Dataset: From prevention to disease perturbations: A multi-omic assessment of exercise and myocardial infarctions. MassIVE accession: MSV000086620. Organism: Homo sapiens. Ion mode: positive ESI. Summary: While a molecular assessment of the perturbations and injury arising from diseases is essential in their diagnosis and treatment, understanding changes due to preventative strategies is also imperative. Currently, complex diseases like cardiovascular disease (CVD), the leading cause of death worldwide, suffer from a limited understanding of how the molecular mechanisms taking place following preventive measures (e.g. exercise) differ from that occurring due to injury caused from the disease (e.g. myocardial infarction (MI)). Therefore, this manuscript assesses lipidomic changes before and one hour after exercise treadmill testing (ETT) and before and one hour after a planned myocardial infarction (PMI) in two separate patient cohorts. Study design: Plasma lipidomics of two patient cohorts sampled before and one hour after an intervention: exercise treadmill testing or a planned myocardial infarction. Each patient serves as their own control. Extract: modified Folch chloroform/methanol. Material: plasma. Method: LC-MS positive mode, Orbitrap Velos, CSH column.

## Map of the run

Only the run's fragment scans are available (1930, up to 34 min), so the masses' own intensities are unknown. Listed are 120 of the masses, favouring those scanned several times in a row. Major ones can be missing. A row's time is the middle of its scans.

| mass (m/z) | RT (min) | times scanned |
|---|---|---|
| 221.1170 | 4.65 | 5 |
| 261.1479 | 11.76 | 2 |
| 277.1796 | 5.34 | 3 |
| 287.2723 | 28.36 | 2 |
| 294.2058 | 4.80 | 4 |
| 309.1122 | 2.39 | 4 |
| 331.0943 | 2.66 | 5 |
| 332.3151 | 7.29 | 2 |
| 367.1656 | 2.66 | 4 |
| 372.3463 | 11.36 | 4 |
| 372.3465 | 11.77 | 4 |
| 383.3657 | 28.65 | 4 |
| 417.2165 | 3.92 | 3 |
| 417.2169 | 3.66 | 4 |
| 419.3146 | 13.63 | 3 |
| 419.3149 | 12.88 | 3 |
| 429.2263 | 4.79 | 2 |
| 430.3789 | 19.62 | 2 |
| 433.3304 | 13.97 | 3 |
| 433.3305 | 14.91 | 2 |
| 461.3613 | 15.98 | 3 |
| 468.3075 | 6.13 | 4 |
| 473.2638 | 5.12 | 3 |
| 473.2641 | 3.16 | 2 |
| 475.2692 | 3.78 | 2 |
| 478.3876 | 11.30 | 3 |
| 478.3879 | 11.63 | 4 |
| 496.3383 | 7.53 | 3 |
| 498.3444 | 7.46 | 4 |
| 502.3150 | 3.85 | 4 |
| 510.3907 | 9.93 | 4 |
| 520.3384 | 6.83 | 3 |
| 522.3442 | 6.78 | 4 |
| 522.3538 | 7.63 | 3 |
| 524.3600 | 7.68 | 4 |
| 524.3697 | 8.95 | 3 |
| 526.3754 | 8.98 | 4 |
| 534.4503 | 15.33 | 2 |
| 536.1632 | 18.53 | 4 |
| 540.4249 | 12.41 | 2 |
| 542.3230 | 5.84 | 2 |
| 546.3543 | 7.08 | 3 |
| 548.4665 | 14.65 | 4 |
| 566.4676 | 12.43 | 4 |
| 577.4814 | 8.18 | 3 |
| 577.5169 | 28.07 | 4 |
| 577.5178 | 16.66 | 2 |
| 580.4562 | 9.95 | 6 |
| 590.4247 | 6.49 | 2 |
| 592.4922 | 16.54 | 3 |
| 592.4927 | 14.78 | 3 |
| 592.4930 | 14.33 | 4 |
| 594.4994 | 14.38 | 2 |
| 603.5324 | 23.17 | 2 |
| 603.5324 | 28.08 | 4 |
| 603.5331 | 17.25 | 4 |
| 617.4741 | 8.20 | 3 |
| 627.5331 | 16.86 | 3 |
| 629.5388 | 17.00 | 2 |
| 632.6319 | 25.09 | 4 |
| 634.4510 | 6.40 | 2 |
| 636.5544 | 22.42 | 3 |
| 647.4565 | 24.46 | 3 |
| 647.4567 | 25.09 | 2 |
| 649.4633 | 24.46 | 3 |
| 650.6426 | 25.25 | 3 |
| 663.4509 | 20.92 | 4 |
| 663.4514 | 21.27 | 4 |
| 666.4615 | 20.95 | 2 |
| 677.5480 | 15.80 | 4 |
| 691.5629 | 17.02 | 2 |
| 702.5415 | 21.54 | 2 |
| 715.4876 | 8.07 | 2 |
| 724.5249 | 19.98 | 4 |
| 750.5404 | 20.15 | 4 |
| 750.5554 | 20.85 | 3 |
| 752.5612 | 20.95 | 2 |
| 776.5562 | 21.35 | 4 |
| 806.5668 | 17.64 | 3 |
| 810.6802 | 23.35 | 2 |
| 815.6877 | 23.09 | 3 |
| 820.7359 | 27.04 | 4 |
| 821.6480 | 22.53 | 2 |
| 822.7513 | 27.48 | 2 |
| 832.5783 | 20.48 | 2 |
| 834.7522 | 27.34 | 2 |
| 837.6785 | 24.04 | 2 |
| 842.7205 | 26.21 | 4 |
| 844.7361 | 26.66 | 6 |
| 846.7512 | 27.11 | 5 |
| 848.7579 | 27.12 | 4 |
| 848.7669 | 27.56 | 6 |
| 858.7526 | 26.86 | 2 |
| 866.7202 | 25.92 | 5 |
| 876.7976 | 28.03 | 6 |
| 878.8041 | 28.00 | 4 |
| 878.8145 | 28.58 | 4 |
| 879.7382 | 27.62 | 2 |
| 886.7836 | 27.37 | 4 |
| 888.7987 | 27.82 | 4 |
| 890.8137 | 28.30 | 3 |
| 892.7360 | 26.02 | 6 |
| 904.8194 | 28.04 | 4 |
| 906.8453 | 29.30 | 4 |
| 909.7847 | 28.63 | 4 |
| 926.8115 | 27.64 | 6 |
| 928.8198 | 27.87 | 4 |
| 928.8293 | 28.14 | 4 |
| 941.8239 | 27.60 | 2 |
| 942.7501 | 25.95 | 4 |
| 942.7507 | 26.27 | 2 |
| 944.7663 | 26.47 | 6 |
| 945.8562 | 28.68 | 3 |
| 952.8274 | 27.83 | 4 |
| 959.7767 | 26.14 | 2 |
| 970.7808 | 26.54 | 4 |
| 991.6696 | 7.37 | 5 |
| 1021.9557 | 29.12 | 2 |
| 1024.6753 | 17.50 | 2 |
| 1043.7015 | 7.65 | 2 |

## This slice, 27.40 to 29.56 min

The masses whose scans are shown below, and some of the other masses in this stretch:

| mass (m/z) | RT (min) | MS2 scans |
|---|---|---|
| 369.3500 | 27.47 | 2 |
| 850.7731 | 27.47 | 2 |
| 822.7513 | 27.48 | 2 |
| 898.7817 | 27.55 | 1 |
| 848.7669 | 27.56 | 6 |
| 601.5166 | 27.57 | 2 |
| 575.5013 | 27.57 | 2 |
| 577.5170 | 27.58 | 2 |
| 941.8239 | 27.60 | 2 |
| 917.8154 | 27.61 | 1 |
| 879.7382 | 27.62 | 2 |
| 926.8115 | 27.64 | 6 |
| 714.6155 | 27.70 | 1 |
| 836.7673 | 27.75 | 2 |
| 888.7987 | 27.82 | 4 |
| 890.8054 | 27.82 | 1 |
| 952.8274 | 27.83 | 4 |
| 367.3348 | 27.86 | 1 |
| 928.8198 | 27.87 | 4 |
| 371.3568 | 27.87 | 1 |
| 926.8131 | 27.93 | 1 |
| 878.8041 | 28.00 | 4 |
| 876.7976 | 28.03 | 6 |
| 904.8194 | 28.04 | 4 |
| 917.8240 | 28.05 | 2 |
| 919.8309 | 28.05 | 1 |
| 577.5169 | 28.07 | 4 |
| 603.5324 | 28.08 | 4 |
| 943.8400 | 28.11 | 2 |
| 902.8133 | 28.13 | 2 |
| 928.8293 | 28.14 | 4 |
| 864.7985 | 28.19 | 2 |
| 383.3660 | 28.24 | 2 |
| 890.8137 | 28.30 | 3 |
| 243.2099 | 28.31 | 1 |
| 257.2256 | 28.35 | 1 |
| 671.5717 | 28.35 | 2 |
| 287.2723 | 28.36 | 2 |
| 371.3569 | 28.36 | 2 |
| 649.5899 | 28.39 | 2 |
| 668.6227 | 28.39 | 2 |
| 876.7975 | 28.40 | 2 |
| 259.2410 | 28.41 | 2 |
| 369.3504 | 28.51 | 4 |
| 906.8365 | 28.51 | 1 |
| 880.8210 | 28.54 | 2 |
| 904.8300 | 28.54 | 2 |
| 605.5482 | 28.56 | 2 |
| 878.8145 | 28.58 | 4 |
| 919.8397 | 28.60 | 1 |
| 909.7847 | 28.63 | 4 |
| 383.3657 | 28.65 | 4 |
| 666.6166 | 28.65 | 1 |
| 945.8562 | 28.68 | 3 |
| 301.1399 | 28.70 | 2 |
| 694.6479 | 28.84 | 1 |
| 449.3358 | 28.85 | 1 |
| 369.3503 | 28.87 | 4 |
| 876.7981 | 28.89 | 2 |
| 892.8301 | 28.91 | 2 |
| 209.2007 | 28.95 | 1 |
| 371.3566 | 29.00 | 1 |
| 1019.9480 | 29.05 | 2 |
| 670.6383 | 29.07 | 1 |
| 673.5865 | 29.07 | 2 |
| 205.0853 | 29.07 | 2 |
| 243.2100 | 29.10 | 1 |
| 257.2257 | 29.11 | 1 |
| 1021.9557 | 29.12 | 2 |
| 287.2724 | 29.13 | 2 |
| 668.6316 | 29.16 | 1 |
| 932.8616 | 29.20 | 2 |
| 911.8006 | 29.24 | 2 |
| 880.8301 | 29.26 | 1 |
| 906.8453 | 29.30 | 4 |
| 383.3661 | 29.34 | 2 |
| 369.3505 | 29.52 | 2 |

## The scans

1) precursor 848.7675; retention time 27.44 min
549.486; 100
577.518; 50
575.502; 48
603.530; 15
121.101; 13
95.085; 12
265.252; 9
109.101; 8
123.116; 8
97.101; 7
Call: Lipid: TG 50:2 (C53H98O6, [M+NH4]+).
Assigned peaks:
  577.518 C37H69O4+
  575.502 C37H67O4+
  549.486 C35H65O4+
  265.252 C18H33O+
  123.116 C9H15+
  121.101 C9H13+
  109.101 C8H13+
  97.101 C7H13+
  95.085 C7H11+

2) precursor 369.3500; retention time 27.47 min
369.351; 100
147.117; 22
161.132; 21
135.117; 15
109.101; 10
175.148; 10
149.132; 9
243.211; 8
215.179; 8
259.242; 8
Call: Composition C27H45+; not identified further. Likely class: Steroids and steroid derivatives.
Assigned peaks:
  369.351 C27H45+ (precursor)
  259.242 C19H31+
  243.211 C18H27+
  215.179 C16H23+
  175.148 C13H19+
  161.132 C12H17+
  149.132 C11H17+
  147.117 C11H15+
  135.117 C10H15+
  109.101 C8H13+

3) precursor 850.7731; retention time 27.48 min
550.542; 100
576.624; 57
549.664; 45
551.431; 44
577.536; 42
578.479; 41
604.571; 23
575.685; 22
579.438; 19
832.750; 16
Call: Best ion formula, uncertain: C53H102NO6+. The selected precursor is its M+2 isotope peak.

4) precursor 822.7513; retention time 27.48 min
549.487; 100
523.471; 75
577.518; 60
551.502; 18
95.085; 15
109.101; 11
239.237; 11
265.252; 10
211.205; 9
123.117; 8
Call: Level 3: TG 48:1 | C51H96O6 | [M+NH4]+. Sum composition; the individual chains are not resolved.
Assigned peaks:
  577.518 C37H69O4+
  551.502 C35H67O4+
  549.487 C35H65O4+
  523.471 C33H63O4+
  265.252 C18H33O+
  239.237 C16H31O+
  211.205 C14H27O+
  123.117 C9H15+
  109.101 C8H13+
  95.085 C7H11+

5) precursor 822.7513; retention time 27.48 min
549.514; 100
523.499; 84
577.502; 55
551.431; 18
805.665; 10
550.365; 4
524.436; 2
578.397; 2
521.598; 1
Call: Best ion formula, uncertain: C51H100NO6+. This scan alone may not settle the call.

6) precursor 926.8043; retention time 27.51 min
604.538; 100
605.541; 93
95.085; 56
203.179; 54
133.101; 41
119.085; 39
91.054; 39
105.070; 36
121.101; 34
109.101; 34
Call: Best ion formula, uncertain: C59H106NO6+. The selected precursor is its M+2 isotope peak.

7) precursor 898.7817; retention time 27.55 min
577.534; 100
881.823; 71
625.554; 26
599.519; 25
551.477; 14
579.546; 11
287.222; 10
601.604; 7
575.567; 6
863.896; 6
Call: C57H104NO6+; most likely C57H100O6 as [M+NH4]+. No structure assigned.
Assigned peaks:
  625.554 C42H73O3+
  577.534 C41H69O+
  287.222 C16H31O4+

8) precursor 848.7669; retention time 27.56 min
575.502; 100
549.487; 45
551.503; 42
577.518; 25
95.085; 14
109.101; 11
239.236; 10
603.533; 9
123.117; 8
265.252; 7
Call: triacylglycerol; TG 50:2; C53H98O6; [M+NH4]+.
Assigned peaks:
  603.533 C39H71O4+
  577.518 C37H69O4+
  575.502 C37H67O4+
  551.503 C35H67O4+
  549.487 C35H65O4+
  265.252 C18H33O+
  239.236 C16H31O+
  123.117 C9H15+
  109.101 C8H13+
  95.085 C7H11+

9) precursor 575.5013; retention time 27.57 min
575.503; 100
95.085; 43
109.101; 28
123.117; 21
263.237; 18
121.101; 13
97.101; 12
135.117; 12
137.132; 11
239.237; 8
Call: Composition C37H67O4+; not identified further.
Assigned peaks:
  575.503 C37H67O4+ (precursor)
  263.237 C18H31O+
  239.237 C16H31O+
  137.132 C10H17+
  135.117 C10H15+
  123.117 C9H15+
  121.101 C9H13+
  109.101 C8H13+
  97.101 C7H13+
  95.085 C7H11+

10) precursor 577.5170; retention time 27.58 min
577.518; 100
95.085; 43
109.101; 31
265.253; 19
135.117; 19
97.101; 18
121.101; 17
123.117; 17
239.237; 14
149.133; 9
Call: Composition C37H69O4+; not identified further. Likely class: Glycerolipids.
Assigned peaks:
  577.518 C37H69O4+ (precursor)
  265.253 C18H33O+
  239.237 C16H31O+
  149.133 C11H17+
  135.117 C10H15+
  123.117 C9H15+
  121.101 C9H13+
  109.101 C8H13+
  97.101 C7H13+
  95.085 C7H11+

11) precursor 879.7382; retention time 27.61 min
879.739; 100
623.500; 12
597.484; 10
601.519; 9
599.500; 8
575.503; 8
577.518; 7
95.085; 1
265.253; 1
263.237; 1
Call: C55H100NaO6+; most likely C55H100O6 as [M+Na]+. No structure assigned.
Assigned peaks:
  879.739 C55H100NaO6+ (precursor)
  623.500 C39H68NaO4+
  601.519 C39H69O4+
  599.500 C37H68NaO4+
  597.484 C37H66NaO4+
  577.518 C37H69O4+
  575.503 C37H67O4+
  265.253 C18H33O+
  263.237 C18H31O+
  95.085 C7H11+

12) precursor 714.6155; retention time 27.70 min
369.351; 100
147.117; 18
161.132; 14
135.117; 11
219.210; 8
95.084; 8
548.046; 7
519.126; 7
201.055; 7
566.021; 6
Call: Level 3: CE 22:6 | C49H76O2 | [M+NH4]+.
Assigned peaks:
  369.351 C27H45+
  219.210 C16H27+
  161.132 C12H17+
  147.117 C11H15+
  135.117 C10H15+
  95.084 C7H11+

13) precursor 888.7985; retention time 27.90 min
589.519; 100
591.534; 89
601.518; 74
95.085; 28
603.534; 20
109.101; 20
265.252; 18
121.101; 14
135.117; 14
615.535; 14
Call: Level 3: TG 53:3 | C56H102O6 | [M+NH4]+.
Assigned peaks:
  615.535 C40H71O4+
  603.534 C39H71O4+
  601.518 C39H69O4+
  591.534 C38H71O4+
  589.519 C38H69O4+
  265.252 C18H33O+
  135.117 C10H15+
  121.101 C9H13+
  109.101 C8H13+
  95.085 C7H11+

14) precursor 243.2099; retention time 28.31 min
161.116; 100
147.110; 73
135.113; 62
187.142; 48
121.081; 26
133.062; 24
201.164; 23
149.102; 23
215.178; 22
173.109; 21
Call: Composition C18H27+; not identified further. This scan alone may not settle the call. Some main peaks are unassigned, so the spectrum may be mixed.

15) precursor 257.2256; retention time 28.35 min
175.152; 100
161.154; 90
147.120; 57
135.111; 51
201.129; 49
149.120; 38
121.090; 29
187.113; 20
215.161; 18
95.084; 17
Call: Composition C19H29+; not identified further. This scan alone may not settle the call. Some main peaks are unassigned, so the spectrum may be mixed.

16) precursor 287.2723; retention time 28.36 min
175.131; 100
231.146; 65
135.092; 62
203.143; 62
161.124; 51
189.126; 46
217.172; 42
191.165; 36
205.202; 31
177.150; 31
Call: Composition C21H35+; not identified further. This scan alone may not settle the call. Some main peaks are unassigned, so the spectrum may be mixed.

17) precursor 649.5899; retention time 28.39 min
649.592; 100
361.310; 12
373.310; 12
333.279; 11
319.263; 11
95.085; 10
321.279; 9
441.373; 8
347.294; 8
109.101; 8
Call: Best ion formula, uncertain: C45H77O2+.
Assigned peaks:
  649.592 C45H77O2+ (precursor)
  441.373 C30H49O2+
  373.310 C25H41O2+
  361.310 C24H41O2+
  347.294 C23H39O2+
  333.279 C22H37O2+
  321.279 C21H37O2+
  319.263 C21H35O2+
  109.101 C8H13+
  95.085 C7H11+

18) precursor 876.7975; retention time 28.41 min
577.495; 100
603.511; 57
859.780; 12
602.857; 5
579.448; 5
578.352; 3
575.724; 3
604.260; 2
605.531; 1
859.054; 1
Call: Best ion formula, uncertain: C55H106NO6+. Some main peaks are unassigned, so the spectrum may be mixed.

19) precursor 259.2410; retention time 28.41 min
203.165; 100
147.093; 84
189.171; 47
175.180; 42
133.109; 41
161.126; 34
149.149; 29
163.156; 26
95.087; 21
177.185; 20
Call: Composition C19H31+; not identified further. This scan alone may not settle the call. Some main peaks are unassigned, so the spectrum may be mixed.

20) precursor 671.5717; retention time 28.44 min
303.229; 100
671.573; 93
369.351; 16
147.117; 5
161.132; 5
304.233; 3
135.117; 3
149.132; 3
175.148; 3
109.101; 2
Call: Level 3: C45H76O2 | [M+Na]+ | CE 18:2 or isomer.
Assigned peaks:
  671.573 C45H76NaO2+ (precursor)
  369.351 C27H45+
  303.229 C18H32NaO2+
  161.132 C12H17+

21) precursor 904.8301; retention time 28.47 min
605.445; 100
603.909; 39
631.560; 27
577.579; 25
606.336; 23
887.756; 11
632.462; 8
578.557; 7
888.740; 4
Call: Best ion formula, uncertain: C57H110NO6+. Some main peaks are unassigned, so the spectrum may be mixed.

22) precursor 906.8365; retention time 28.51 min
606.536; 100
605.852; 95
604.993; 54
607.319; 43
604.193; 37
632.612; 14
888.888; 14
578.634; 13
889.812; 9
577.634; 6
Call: Best ion formula, uncertain: C57H110NO6+. The selected precursor is its M+2 isotope peak.

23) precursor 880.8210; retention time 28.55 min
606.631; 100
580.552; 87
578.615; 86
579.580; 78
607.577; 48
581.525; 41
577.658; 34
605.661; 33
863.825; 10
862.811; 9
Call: Composition C55H108NO6+; not identified further. The selected precursor is its M+2 isotope peak.

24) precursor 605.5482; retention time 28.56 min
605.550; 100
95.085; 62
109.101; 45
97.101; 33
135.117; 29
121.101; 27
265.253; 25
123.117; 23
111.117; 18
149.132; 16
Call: Composition C39H73O4+; not identified further. Likely class: Glycerolipids.
Assigned peaks:
  605.550 C39H73O4+ (precursor)
  265.253 C18H33O+
  149.132 C11H17+
  135.117 C10H15+
  123.117 C9H15+
  121.101 C9H13+
  111.117 C8H15+
  109.101 C8H13+
  97.101 C7H13+
  95.085 C7H11+

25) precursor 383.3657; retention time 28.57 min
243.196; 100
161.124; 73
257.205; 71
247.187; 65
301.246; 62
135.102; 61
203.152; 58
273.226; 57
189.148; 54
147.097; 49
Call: Composition C28H47+; not identified further. This scan alone may not settle the call. Some main peaks are unassigned, so the spectrum may be mixed.

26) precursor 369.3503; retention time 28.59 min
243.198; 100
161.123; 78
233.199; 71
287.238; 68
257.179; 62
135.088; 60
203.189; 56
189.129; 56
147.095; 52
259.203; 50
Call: Best ion formula, uncertain: C27H45+. This scan alone may not settle the call. Some main peaks are unassigned, so the spectrum may be mixed.

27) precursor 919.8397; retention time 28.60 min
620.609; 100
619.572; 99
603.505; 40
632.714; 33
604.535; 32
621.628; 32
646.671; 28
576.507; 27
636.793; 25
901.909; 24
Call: Best ion formula, uncertain: C57H111N2O6+. This scan alone may not settle the call.

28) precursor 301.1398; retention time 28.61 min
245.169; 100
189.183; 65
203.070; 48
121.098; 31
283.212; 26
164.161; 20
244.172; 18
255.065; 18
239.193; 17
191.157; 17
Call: Best ion formula, uncertain: C16H22NaO4+. This scan alone may not settle the call.

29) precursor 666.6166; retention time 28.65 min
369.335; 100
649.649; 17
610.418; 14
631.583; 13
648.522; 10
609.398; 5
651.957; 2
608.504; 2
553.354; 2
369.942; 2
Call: Best ion formula, uncertain: C45H80NO2+. Some main peaks are unassigned, so the spectrum may be mixed.

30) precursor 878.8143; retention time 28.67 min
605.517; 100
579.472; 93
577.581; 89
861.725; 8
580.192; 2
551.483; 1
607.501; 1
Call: Composition C55H108NO6+; not identified further. This scan alone may not settle the call. Some main peaks are unassigned, so the spectrum may be mixed.

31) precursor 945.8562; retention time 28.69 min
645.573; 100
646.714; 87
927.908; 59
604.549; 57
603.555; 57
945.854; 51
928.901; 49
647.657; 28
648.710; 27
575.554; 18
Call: Best ion formula, uncertain: C59H113N2O6+. This ion alone may not settle the call.

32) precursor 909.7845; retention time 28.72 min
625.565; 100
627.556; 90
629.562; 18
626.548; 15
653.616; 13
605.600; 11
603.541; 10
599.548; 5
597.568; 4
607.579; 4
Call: Composition C57H106NaO6+; not identified further. This scan alone may not settle the call.

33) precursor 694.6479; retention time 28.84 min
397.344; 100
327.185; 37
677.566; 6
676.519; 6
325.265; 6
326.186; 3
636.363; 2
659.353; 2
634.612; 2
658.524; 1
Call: Best ion formula, uncertain: C47H84NO2+. This scan alone may not settle the call.

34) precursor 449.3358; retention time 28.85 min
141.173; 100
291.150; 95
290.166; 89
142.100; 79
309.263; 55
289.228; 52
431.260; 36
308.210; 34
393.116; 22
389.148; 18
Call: Best ion formula, uncertain: C26H45N2O4+. This scan alone may not settle the call. Some main peaks are unassigned, so the spectrum may be mixed.

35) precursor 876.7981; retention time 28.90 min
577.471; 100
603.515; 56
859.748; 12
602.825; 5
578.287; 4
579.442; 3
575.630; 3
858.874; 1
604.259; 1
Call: Best ion formula, uncertain: C55H106NO6+.
Assigned peaks:
  577.471 C35H63NO5+•

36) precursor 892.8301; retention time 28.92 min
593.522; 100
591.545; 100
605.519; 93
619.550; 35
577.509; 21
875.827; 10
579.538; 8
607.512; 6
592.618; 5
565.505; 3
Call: Composition C56H110NO6+; not identified further. Some main peaks are unassigned, so the spectrum may be mixed.

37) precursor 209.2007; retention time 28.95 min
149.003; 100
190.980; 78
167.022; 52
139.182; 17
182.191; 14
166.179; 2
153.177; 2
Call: Composition C13H25N2+; not identified further. This scan alone may not settle the call. Some main peaks are unassigned, so the spectrum may be mixed.

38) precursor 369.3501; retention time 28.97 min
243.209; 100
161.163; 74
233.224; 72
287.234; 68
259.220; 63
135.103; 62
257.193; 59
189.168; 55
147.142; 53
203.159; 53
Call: Best ion formula, uncertain: C27H45+. This scan alone may not settle the call. Some main peaks are unassigned, so the spectrum may be mixed.

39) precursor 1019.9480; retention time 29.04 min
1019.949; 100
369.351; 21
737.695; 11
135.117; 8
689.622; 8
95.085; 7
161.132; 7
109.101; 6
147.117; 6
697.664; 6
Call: Best ion formula, uncertain: C72H123O2+.
Assigned peaks:
  1019.949 C72H123O2+ (precursor)
  737.695 C54H89+
  697.664 C51H85+
  689.622 C48H81O2+
  369.351 C27H45+
  161.132 C12H17+
  147.117 C11H15+
  135.117 C10H15+
  109.101 C8H13+
  95.085 C7H11+
Ranked candidates for C72H122O2 [M+H]+:
  40% CC(C)CCCC(C)C1CCC2C3CC=C4CC(CCCCCCCCC=CCCCCCCCC(=O)OC5CCC6(C)C(=CCC7C6CCC6(C)C(C(C)CCCC(C)C)CCC76)C5)CCC4(C)C3CCC12C
  60% something else

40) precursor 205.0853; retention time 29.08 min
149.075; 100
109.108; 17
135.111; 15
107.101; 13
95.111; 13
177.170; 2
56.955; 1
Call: Composition C12H13O3+; not identified further. This scan alone may not settle the call. Some main peaks are unassigned, so the spectrum may be mixed.

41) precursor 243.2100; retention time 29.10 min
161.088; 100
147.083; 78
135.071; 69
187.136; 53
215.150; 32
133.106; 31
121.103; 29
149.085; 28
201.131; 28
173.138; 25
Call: Composition C18H27+; not identified further. This scan alone may not settle the call. Some main peaks are unassigned, so the spectrum may be mixed.

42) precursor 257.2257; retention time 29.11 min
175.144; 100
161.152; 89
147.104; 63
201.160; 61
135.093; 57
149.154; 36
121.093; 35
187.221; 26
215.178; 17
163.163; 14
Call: Composition C19H29+; not identified further. This scan alone may not settle the call. Some main peaks are unassigned, so the spectrum may be mixed.

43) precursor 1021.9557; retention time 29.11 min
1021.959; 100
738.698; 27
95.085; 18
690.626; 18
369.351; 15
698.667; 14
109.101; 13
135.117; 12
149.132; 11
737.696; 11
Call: Best ion formula, uncertain: C72H123O2+. The selected precursor is its M+2 isotope peak.

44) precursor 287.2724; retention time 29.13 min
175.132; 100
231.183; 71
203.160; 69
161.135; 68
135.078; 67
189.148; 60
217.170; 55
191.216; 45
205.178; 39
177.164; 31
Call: Composition C21H35+; not identified further. This scan alone may not settle the call. Some main peaks are unassigned, so the spectrum may be mixed.

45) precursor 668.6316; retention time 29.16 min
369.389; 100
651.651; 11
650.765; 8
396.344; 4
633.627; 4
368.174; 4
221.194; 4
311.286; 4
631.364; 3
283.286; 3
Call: Composition C45H82NO2+; not identified further. This scan alone may not settle the call. Some main peaks are unassigned, so the spectrum may be mixed.

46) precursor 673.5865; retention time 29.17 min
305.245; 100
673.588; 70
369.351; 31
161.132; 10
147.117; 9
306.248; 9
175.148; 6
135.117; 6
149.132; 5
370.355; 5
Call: C45H78NaO2+; most likely C45H78O2 as [M+Na]+. No structure assigned. Likely class: Steroids and steroid derivatives.
Assigned peaks:
  673.588 C45H78NaO2+ (precursor)
  369.351 C27H45+
  305.245 C18H34NaO2+
  175.148 C13H19+
  161.132 C12H17+
  149.132 C11H17+
  147.117 C11H15+
  135.117 C10H15+

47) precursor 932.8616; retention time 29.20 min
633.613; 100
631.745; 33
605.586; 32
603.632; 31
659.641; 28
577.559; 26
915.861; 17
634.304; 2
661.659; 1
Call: Best ion formula, uncertain: C59H114NO6+.

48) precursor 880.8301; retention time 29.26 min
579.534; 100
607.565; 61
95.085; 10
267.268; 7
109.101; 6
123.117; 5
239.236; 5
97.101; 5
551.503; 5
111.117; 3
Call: Lipid: TG 52:0 (C55H106O6, [M+NH4]+). Only the total of carbons and double bonds is known.
Assigned peaks:
  607.565 C39H75O4+
  579.534 C37H71O4+
  551.503 C35H67O4+
  267.268 C18H35O+
  239.236 C16H31O+
  123.117 C9H15+
  109.101 C8H13+
  97.101 C7H13+
  95.085 C7H11+

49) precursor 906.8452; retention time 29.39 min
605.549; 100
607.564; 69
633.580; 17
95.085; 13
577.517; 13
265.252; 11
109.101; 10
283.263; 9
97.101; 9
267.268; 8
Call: Lipid: TG 54:1 (C57H108O6, [M+NH4]+).
Assigned peaks:
  633.580 C41H77O4+
  607.564 C39H75O4+
  605.549 C39H73O4+
  577.517 C37H69O4+
  283.263 C18H35O2+
  267.268 C18H35O+
  265.252 C18H33O+
  109.101 C8H13+
  97.101 C7H13+
  95.085 C7H11+

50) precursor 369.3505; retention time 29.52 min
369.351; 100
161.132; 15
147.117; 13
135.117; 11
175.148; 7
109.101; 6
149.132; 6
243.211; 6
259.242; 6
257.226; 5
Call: Composition C27H45+; not identified further. Likely class: Steroids and steroid derivatives.
Assigned peaks:
  369.351 C27H45+ (precursor)
  259.242 C19H31+
  257.226 C19H29+
  243.211 C18H27+
  175.148 C13H19+
  161.132 C12H17+
  149.132 C11H17+
  147.117 C11H15+
  135.117 C10H15+
  109.101 C8H13+

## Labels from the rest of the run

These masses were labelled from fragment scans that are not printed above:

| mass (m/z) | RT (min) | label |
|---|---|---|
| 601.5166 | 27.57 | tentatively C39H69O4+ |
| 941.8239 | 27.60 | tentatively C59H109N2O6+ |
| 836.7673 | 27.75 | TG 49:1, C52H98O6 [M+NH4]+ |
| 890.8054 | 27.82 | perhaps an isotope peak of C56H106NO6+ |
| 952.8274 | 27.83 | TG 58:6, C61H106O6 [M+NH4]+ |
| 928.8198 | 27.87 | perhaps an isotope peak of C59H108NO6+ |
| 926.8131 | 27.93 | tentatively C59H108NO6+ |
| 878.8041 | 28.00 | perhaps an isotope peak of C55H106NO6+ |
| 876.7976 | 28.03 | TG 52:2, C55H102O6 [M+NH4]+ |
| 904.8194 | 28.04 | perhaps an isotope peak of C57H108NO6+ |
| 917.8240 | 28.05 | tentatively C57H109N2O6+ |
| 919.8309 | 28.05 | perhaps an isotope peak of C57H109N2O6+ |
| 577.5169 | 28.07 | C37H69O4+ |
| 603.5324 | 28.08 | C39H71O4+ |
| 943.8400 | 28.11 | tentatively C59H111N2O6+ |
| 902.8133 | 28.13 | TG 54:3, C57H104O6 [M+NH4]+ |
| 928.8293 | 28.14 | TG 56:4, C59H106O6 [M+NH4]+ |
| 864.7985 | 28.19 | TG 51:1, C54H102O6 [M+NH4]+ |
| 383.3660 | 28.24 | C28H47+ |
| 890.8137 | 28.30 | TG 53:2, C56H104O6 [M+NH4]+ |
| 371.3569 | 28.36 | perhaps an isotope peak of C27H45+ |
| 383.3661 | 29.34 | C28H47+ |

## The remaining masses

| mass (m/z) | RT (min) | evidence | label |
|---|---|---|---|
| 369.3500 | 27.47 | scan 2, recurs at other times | C27H45+ (perhaps background, or a peak's tail) |
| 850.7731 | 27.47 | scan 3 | perhaps an isotope peak of C53H102NO6+ |
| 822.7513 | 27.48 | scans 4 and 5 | TG 48:1, C51H96O6 [M+NH4]+ |
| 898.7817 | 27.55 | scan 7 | probably C57H100O6 [M+NH4]+ |
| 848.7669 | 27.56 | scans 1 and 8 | TG 50:2, C53H98O6 [M+NH4]+ |
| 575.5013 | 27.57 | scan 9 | C37H67O4+ |
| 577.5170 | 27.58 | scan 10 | C37H69O4+ |
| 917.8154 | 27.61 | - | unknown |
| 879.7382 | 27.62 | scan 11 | probably C55H100O6 [M+Na]+ |
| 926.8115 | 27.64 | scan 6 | perhaps an isotope peak of C59H106NO6+ |
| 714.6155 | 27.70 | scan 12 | CE 22:6, C49H76O2 [M+NH4]+ |
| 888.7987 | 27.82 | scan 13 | TG 53:3, C56H102O6 [M+NH4]+ |
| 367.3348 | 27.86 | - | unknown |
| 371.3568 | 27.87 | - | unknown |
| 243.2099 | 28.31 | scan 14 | probably C18H27+ (the spectrum may be mixed) |
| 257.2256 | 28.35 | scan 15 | probably C19H29+ (the spectrum may be mixed) |
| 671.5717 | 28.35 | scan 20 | tentatively CE 18:2 or an isomer, C45H76O2 [M+Na]+ |
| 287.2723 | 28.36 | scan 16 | probably C21H35+ (the spectrum may be mixed) |
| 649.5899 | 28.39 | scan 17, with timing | probably [M+H]+ of the molecule that gives 671.5717 (tentatively CE 18:2 or an isomer) |
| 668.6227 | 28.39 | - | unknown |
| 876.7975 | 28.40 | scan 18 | tentatively C55H106NO6+ (the spectrum may be mixed) |
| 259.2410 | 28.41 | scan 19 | probably C19H31+ (the spectrum may be mixed) |
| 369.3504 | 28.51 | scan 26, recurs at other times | tentatively C27H45+ (the spectrum may be mixed) (perhaps background, or a peak's tail) |
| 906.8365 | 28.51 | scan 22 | perhaps an isotope peak of C57H110NO6+ |
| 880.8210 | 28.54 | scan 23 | perhaps an isotope peak of C55H108NO6+ |
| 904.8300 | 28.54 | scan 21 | tentatively C57H110NO6+ (the spectrum may be mixed) |
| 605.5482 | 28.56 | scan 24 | C39H73O4+ |
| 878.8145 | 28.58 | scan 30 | probably C55H108NO6+ (the spectrum may be mixed) |
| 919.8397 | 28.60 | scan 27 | tentatively C57H111N2O6+ |
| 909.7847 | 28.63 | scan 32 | probably C57H106NaO6+ |
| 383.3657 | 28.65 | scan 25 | probably C28H47+ (the spectrum may be mixed) |
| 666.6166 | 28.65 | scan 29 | tentatively C45H80NO2+ (the spectrum may be mixed) |
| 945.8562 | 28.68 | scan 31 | tentatively C59H113N2O6+ |
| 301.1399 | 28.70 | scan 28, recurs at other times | tentatively C16H22NaO4+ (perhaps background, or a peak's tail) |
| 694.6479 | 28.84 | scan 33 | tentatively C47H84NO2+ |
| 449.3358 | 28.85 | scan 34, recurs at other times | tentatively C26H45N2O4+ (the spectrum may be mixed) (perhaps background, or a peak's tail) |
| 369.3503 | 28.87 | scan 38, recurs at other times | tentatively C27H45+ (the spectrum may be mixed) (perhaps background, or a peak's tail) |
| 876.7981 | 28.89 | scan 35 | tentatively C55H106NO6+ |
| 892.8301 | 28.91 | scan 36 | probably C56H110NO6+ (the spectrum may be mixed) |
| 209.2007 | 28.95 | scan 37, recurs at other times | probably C13H25N2+ (the spectrum may be mixed) (perhaps background, or a peak's tail) |
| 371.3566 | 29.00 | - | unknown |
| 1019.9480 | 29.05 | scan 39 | tentatively C72H123O2+ |
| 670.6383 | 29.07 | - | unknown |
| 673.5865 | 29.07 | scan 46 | probably C45H78O2 [M+Na]+ |
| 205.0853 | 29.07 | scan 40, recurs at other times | probably C12H13O3+ (the spectrum may be mixed) (perhaps background, or a peak's tail) |
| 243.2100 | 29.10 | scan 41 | probably C18H27+ (the spectrum may be mixed) |
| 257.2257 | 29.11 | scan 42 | probably C19H29+ (the spectrum may be mixed) |
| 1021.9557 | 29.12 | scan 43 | perhaps an isotope peak of C72H123O2+ |
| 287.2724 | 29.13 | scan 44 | probably C21H35+ (the spectrum may be mixed) |
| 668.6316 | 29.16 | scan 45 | probably C45H82NO2+ (the spectrum may be mixed) |
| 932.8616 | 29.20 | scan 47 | tentatively C59H114NO6+ |
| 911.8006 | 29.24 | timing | probably [M+Na]+ of the molecule that gives 906.8453 (TG 54:1) |
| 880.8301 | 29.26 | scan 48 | TG 52:0, C55H106O6 [M+NH4]+ |
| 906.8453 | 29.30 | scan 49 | TG 54:1, C57H108O6 [M+NH4]+ |
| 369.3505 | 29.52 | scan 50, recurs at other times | C27H45+ (perhaps background, or a peak's tail) |

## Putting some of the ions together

- At 28.35 min, 2 masses probably come from one molecule, tentatively CE 18:2 or an isomer (C45H76O2): 671.5717 [M+Na]+ and 649.5899 [M+H]+.
- At 29.30 min, 2 masses probably come from one molecule, TG 54:1 (C57H108O6): 906.8453 [M+NH4]+ and 911.8006 [M+Na]+.